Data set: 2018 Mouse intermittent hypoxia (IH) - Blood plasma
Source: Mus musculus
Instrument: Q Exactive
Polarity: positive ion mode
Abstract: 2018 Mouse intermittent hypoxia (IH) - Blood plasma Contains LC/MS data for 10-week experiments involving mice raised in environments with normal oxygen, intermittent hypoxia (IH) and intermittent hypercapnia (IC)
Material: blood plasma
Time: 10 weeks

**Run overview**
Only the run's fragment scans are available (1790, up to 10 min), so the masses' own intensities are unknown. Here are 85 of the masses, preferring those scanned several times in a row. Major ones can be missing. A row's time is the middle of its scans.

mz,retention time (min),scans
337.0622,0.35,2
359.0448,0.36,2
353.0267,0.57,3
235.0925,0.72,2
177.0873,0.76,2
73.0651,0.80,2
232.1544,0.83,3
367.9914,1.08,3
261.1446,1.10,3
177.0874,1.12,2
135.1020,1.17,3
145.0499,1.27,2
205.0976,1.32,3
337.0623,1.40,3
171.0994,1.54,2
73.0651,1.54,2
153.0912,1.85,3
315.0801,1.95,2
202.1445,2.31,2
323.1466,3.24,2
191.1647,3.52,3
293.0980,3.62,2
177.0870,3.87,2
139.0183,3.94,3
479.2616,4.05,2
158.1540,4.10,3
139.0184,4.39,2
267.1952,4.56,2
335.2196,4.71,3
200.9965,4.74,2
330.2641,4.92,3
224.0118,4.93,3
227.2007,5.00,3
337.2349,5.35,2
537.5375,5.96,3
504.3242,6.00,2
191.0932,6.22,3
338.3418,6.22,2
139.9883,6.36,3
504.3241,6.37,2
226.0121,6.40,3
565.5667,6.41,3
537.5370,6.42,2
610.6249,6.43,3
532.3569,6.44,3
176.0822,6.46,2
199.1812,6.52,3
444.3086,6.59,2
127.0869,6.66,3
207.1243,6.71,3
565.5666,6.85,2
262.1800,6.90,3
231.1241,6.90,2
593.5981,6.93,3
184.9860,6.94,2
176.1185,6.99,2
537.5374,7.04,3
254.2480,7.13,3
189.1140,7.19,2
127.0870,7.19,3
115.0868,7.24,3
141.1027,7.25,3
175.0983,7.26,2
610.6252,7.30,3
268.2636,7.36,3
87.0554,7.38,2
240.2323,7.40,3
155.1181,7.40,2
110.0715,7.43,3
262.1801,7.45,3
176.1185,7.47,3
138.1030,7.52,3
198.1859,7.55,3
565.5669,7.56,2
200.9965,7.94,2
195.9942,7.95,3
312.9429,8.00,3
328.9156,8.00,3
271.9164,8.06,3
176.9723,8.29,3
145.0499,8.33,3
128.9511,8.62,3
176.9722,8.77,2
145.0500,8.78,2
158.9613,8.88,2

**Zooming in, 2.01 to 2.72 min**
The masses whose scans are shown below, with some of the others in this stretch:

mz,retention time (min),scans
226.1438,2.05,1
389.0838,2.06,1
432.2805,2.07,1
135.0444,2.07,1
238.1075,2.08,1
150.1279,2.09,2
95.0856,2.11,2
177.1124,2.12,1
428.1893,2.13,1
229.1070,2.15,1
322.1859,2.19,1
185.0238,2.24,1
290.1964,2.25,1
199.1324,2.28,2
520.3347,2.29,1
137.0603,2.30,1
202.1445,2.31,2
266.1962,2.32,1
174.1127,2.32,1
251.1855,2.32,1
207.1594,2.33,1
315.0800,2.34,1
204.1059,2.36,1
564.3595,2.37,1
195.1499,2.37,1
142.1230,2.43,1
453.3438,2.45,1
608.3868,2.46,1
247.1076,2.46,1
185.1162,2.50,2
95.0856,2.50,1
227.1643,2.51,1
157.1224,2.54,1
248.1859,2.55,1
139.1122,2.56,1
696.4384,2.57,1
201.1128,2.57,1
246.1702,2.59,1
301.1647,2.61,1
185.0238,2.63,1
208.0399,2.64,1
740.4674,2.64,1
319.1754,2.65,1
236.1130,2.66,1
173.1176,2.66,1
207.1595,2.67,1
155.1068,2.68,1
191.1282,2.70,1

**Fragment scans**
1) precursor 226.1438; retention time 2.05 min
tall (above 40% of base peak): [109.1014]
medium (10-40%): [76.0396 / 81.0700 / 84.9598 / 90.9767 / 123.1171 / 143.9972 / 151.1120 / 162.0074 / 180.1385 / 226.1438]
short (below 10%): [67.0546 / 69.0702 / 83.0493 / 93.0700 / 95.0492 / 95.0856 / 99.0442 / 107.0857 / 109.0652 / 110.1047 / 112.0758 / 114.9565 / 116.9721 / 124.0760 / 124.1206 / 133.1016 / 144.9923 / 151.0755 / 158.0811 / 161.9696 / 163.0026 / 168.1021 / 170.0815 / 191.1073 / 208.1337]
Likely formula C12H19NO3 ([M+H]+, ion C12H20NO3+). (p = 0.73). Class: Carboxylic acids and derivatives.
Peak assignments:
- 67.0546 C5H7+
- 69.0702 C5H9+
- 76.0396 C2H6NO2+
- 81.0700 C6H9+
- 95.0492 C6H7O+
- 107.0857 C8H11+
- 109.0652 C7H9O+
- 109.1014 C8H13+
- 112.0758 C6H10NO+
- 123.1171 C9H15+
- 124.0760 C7H10NO+
- 133.1016 C10H13+
- 151.1120 C10H15O+
- 158.0811 C7H12NO3+
- 168.1021 C9H14NO2+
- 170.0815 C8H12NO3+
- 180.1385 C11H18NO+
- 226.1438 C12H20NO3+ (precursor)

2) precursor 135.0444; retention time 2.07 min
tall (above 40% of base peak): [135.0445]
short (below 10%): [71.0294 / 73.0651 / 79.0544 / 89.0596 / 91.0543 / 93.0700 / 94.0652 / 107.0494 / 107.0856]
Composition C8H7O2+; not identified further. (p = 0.95).
Chance of each structure for C8H6O2 [M+H]+:
- Phthalide, O=C1OCc2ccccc21, p=0.34
- Phthalaldehyde, O=Cc1ccccc1C=O, p=0.08
- none of these, p=0.58
Peak assignments:
- 79.0544 C6H7+
- 91.0543 C7H7+
- 107.0494 C7H7O+
- 135.0445 C8H7O2+ (precursor)

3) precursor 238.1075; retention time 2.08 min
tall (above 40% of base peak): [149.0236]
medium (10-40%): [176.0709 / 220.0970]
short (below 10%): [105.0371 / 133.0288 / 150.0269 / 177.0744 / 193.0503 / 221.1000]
Likely formula C12H15NO4 ([M+H]+, ion C12H16NO4+). (p = 0.98). Class: Benzene and substituted derivatives.
Chance of each structure for C12H15NO4 [M+H]+:
- CN(C)C(=O)c1ccccc1C(=O)OCCO (in silico), p=0.20
- none of these, p=0.80
Peak assignments:
- 149.0236 C8H5O3+
- 176.0709 C10H10NO2+
- 193.0503 C10H9O4+
- 220.0970 C12H14NO3+

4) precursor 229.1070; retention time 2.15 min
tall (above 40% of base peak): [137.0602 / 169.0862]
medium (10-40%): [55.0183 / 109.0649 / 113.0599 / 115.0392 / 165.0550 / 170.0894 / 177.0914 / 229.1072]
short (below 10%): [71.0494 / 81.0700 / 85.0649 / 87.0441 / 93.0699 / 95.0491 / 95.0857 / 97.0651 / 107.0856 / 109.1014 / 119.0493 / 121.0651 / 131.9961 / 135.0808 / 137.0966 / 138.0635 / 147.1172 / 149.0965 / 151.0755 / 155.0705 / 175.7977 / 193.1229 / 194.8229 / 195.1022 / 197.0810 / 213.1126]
Likely formula C11H16O5 ([M+H]+, ion C11H17O5+). (p = 0.93).
Peak assignments:
- 55.0183 C3H3O+
- 71.0494 C4H7O+
- 81.0700 C6H9+
- 93.0699 C7H9+
- 95.0491 C6H7O+
- 95.0857 C7H11+
- 97.0651 C6H9O+
- 107.0856 C8H11+
- 109.0649 C7H9O+
- 109.1014 C8H13+
- 113.0599 C6H9O2+
- 115.0392 C5H7O3+
- 119.0493 C8H7O+
- 121.0651 C8H9O+
- 135.0808 C9H11O+
- 137.0602 C8H9O2+
- 137.0966 C9H13O+
- 149.0965 C10H13O+
- 151.0755 C9H11O2+
- 165.0550 C9H9O3+
- 169.0862 C9H13O3+
- 197.0810 C10H13O4+
- 229.1072 C11H17O5+ (precursor)

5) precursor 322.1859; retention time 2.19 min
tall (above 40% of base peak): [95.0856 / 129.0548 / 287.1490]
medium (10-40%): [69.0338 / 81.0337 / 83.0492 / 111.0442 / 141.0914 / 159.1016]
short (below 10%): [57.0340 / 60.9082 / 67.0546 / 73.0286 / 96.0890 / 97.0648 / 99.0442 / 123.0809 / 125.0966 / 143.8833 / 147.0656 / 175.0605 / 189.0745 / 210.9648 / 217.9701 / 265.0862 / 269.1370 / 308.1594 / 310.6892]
Likely formula C14H24O7 ([M+NH4]+, ion C14H28NO7+). (p = 0.99).
Peak assignments:
- 67.0546 C5H7+
- 69.0338 C4H5O+
- 81.0337 C5H5O+
- 83.0492 C5H7O+
- 95.0856 C7H11+
- 99.0442 C5H7O2+
- 111.0442 C6H7O2+
- 125.0966 C8H13O+
- 129.0548 C6H9O3+
- 141.0914 C8H13O2+
- 147.0656 C6H11O4+
- 159.1016 C8H15O3+
- 287.1490 C14H23O6+

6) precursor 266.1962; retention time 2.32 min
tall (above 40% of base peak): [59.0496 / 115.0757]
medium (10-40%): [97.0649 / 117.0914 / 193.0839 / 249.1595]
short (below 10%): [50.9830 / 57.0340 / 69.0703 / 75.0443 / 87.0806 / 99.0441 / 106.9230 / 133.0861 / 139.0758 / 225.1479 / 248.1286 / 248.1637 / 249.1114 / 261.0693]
Likely formula C12H24O5 ([M+NH4]+, ion C12H28NO5+). (p = 0.95). Class: Organooxygen compounds.
Peak assignments:
- 57.0340 C3H5O+
- 59.0496 C3H7O+
- 69.0703 C5H9+
- 75.0443 C3H7O2+
- 87.0806 C5H11O+
- 97.0649 C6H9O+
- 99.0441 C5H7O2+
- 115.0757 C6H11O2+
- 117.0914 C6H13O2+
- 133.0861 C6H13O3+
- 139.0758 C8H11O2+

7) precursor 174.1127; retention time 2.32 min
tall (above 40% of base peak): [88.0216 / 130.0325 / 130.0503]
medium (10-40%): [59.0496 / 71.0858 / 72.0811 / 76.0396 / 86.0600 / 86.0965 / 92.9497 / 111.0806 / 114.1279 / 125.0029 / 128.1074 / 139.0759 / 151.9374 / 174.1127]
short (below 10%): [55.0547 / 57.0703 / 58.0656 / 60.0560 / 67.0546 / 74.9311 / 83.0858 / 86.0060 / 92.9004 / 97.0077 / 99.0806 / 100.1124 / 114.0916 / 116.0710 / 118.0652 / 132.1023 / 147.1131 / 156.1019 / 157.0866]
Likely formula C8H15NO3 ([M+H]+, ion C8H16NO3+). (p = 0.88).
Peak assignments:
- 55.0547 C4H7+
- 57.0703 C4H9+
- 58.0656 C3H8N+
- 59.0496 C3H7O+
- 67.0546 C5H7+
- 71.0858 C5H11+
- 72.0811 C4H10N+
- 76.0396 C2H6NO2+
- 83.0858 C6H11+
- 86.0600 C4H8NO+
- 86.0965 C5H12N+
- 99.0806 C6H11O+
- 100.1124 C6H14N+
- 111.0806 C7H11O+
- 114.0916 C6H12NO+
- 116.0710 C5H10NO2+
- 128.1074 C7H14NO+
- 130.0503 C5H8NO3+
- 132.1023 C6H14NO2+
- 139.0759 C8H11O2+
- 156.1019 C8H14NO2+
- 157.0866 C8H13O3+
- 174.1127 C8H16NO3+ (precursor)

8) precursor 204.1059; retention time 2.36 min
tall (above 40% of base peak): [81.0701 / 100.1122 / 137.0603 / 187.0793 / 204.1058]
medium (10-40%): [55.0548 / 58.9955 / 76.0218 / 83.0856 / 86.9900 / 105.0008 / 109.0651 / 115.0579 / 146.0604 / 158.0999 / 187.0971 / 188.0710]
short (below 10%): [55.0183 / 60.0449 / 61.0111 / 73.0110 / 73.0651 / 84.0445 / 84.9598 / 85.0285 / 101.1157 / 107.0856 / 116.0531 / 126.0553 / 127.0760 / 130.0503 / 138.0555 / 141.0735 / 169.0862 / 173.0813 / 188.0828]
Likely formula C9H17NO2S ([M+H]+, ion C9H18NO2S+). (p = 0.98). Class: Carboxylic acids and derivatives.
Chance of each structure for C9H17NO2S [M+H]+:
- 2-pentyl-1,3-thiazolidine-4-carboxylic acid, CCCCCC1NC(C(=O)O)CS1, p=0.26
- 2-pentan-2-yl-1,3-thiazolidine-4-carboxylic acid, CCCC(C)C1NC(C(=O)O)CS1, p=0.14
- none of these, p=0.60
Peak assignments:
- 55.0183 C3H3O+
- 55.0548 C4H7+
- 58.9955 C2H3S+
- 60.0449 C2H6NO+
- 73.0110 C3H5S+
- 76.0218 C2H6NS+
- 81.0701 C6H9+
- 83.0856 C6H11+
- 85.0285 C4H5O2+
- 86.9900 C3H3OS+
- 100.1122 C6H14N+
- 105.0008 C3H5O2S+
- 109.0651 C7H9O+
- 115.0579 C6H11S+
- 116.0531 C5H10NS+
- 126.0553 C6H8NO2+
- 141.0735 C8H13S+
- 158.0999 C8H16NS+
- 187.0793 C9H15O2S+
- 204.1058 C9H18NO2S+ (precursor)

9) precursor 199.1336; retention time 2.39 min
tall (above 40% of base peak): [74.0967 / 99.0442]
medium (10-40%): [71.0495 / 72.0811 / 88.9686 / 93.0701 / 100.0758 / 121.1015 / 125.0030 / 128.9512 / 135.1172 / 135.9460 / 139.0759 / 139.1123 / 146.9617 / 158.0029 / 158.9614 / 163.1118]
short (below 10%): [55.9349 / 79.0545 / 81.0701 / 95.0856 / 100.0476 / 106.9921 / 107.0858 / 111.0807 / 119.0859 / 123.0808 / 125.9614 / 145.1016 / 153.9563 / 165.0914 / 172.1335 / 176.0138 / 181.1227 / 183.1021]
Composition C11H19O3+; not identified further. Another ion of the same compound would help confirm this. (p = 0.94).
Peak assignments:
- 71.0495 C4H7O+
- 79.0545 C6H7+
- 81.0701 C6H9+
- 93.0701 C7H9+
- 95.0856 C7H11+
- 99.0442 C5H7O2+
- 107.0858 C8H11+
- 111.0807 C7H11O+
- 119.0859 C9H11+
- 121.1015 C9H13+
- 123.0808 C8H11O+
- 135.1172 C10H15+
- 139.0759 C8H11O2+
- 139.1123 C9H15O+
- 145.1016 C11H13+
- 163.1118 C11H15O+
- 165.0914 C10H13O2+
- 181.1227 C11H17O2+
- 183.1021 C10H15O3+

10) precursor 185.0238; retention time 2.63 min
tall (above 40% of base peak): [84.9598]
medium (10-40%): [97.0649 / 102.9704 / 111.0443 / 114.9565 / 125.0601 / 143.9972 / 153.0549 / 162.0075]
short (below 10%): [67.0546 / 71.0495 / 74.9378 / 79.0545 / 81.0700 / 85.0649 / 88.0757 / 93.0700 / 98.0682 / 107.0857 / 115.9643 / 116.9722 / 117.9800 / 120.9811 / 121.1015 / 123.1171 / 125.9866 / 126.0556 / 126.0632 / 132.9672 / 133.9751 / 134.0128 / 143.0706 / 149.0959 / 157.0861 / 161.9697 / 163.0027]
Likely inorganic or metal-containing ion. This scan alone may not settle the call. (p = 0.78)

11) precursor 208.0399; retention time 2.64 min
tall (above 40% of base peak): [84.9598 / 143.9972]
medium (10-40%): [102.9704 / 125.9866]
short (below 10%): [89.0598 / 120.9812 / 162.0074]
Likely calcium adduct ion: CaC7H10N3O2+. (p = 0.80)

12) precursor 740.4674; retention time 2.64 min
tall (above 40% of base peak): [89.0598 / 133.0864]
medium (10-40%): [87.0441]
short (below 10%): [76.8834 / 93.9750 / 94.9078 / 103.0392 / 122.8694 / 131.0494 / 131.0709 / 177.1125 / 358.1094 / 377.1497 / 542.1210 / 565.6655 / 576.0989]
[M+NH4]+ of C32H66O17, probably HO-PEG16-OH, OCCOCCOCCOCCOCCOCCOCCOCCOCCOCCOCCOCCOCCOCCOCCOCCO. (p = 0.82). Class: Organooxygen compounds.
Chance of each structure for C32H66O17 [M+NH4]+:
- HO-PEG16-OH, OCCOCCOCCOCCOCCOCCOCCOCCOCCOCCOCCOCCOCCOCCOCCOCCO, p=0.82
- none of these, p=0.18
Peak assignments:
- 87.0441 C4H7O2+
- 89.0598 C4H9O2+ from *CCOCCO
- 133.0864 C6H13O3+ from *CCOCCOCCO
- 177.1125 C8H17O4+ from *CCOCCOCCOCCO

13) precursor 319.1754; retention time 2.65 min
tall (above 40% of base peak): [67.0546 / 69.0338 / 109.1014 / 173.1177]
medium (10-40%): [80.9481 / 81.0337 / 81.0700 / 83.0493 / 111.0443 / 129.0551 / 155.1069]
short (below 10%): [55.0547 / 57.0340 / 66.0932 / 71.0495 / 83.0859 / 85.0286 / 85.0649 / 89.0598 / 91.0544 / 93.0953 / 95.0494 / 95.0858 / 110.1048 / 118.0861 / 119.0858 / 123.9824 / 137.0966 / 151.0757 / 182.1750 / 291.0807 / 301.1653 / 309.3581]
Composition C15H27O7+; not identified further. (p = 0.99).
Peak assignments:
- 67.0546 C5H7+
- 69.0338 C4H5O+
- 71.0495 C4H7O+
- 81.0337 C5H5O+
- 81.0700 C6H9+
- 83.0493 C5H7O+
- 83.0859 C6H11+
- 85.0286 C4H5O2+
- 89.0598 C4H9O2+
- 91.0544 C7H7+
- 95.0494 C6H7O+
- 95.0858 C7H11+
- 109.1014 C8H13+
- 111.0443 C6H7O2+
- 119.0858 C9H11+
- 129.0551 C6H9O3+
- 137.0966 C9H13O+
- 155.1069 C9H15O2+
- 173.1177 C9H17O3+
- 301.1653 C15H25O6+

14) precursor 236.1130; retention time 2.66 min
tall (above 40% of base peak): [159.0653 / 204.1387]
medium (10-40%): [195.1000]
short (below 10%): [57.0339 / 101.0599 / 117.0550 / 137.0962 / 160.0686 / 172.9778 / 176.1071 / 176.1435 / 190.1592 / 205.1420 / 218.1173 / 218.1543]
[M+NH4]+ of C9H14O6, probably triacetin, CC(=O)OCC(COC(C)=O)OC(C)=O. (p = 0.70).
Chance of each structure for C9H14O6 [M+NH4]+:
- triacetin, CC(=O)OCC(COC(C)=O)OC(C)=O, p=0.70
- 1,1-diacetyloxypropan-2-yl acetate, CC(=O)OC(C)C(OC(C)=O)OC(C)=O, p=0.10
- (5-acetyloxy-1,4-dioxan-2-yl)methyl acetate, CC(=O)OCC1COC(OC(C)=O)CO1, p=0.05
- none of these, p=0.15
Peak assignments:
- 57.0339 C3H5O+
- 101.0599 C5H9O2+
- 159.0653 C7H11O4+

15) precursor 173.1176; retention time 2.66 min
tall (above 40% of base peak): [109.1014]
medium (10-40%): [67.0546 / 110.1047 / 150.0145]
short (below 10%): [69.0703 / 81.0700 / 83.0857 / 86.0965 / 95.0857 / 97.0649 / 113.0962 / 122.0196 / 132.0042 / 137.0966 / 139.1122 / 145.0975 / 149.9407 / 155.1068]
Likely formula C9H16O3 ([M+H]+, ion C9H17O3+). (p = 0.91).
Peak assignments:
- 67.0546 C5H7+
- 81.0700 C6H9+
- 95.0857 C7H11+
- 109.1014 C8H13+
- 137.0966 C9H13O+

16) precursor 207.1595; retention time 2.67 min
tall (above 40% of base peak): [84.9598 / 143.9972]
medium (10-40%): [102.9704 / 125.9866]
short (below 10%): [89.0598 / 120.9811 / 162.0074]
Best ion formula, uncertain: C10H23O4+. The call may need more than this one scan. Some main peaks are unassigned, so the spectrum may be mixed.

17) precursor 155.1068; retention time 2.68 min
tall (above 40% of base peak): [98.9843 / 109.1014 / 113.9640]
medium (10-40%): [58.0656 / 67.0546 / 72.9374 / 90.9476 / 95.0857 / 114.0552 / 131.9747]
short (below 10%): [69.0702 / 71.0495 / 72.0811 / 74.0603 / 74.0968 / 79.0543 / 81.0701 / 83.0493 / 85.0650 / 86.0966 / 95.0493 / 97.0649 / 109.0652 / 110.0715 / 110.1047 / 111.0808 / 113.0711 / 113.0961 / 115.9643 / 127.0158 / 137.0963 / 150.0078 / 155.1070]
Likely formula C9H14O2 ([M+H]+, ion C9H15O2+). Some main peaks are unassigned, so the spectrum may be mixed.

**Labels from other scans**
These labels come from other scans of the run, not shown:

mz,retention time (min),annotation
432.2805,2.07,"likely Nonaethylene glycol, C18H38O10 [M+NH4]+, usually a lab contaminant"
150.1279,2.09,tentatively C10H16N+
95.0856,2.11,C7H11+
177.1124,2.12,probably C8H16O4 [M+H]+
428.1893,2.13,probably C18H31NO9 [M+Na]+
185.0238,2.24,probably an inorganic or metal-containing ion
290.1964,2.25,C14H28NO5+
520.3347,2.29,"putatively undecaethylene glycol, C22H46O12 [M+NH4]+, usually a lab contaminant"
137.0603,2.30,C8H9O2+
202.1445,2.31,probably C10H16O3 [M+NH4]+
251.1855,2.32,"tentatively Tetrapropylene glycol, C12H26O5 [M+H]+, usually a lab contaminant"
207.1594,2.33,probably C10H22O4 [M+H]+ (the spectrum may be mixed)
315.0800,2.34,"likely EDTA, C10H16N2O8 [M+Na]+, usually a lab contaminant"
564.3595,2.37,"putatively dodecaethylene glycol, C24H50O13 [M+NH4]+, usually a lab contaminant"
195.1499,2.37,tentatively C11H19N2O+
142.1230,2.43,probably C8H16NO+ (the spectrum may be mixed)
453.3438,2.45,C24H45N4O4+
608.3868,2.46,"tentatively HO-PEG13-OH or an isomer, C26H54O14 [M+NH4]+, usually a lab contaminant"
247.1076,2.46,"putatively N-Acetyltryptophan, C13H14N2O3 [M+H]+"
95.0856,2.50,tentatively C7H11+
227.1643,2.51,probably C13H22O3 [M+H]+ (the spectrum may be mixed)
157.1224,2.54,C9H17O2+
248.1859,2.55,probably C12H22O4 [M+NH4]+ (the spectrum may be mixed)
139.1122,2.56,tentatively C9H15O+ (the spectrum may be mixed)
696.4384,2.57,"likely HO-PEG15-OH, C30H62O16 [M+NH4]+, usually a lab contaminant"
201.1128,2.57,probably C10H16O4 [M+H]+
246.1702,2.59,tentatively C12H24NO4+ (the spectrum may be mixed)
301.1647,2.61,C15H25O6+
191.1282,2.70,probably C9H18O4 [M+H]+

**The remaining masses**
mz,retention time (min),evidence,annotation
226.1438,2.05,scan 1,probably C12H19NO3 [M+H]+
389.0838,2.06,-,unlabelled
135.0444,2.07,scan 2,C8H7O2+
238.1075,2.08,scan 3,probably C12H15NO4 [M+H]+
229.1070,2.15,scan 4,probably C11H16O5 [M+H]+
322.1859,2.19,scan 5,probably C14H24O7 [M+NH4]+
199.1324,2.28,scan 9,probably C11H19O3+
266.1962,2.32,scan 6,probably C12H24O5 [M+NH4]+
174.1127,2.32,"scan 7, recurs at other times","probably C8H15NO3 [M+H]+ (perhaps background, or a peak's tail)"
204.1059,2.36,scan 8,probably C9H17NO2S [M+H]+
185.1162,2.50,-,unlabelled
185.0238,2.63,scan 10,probably an inorganic or metal-containing ion
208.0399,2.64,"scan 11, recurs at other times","probably a calcium adduct ion (perhaps background, or a peak's tail)"
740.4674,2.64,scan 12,"likely HO-PEG16-OH, C32H66O17 [M+NH4]+, usually a lab contaminant"
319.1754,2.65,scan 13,C15H27O7+
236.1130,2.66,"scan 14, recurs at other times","likely triacetin, C9H14O6 [M+NH4]+ (perhaps background, or a peak's tail)"
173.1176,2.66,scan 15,probably C9H16O3 [M+H]+
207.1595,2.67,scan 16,tentatively C10H23O4+ (the spectrum may be mixed)
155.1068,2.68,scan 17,probably C9H14O2 [M+H]+ (the spectrum may be mixed)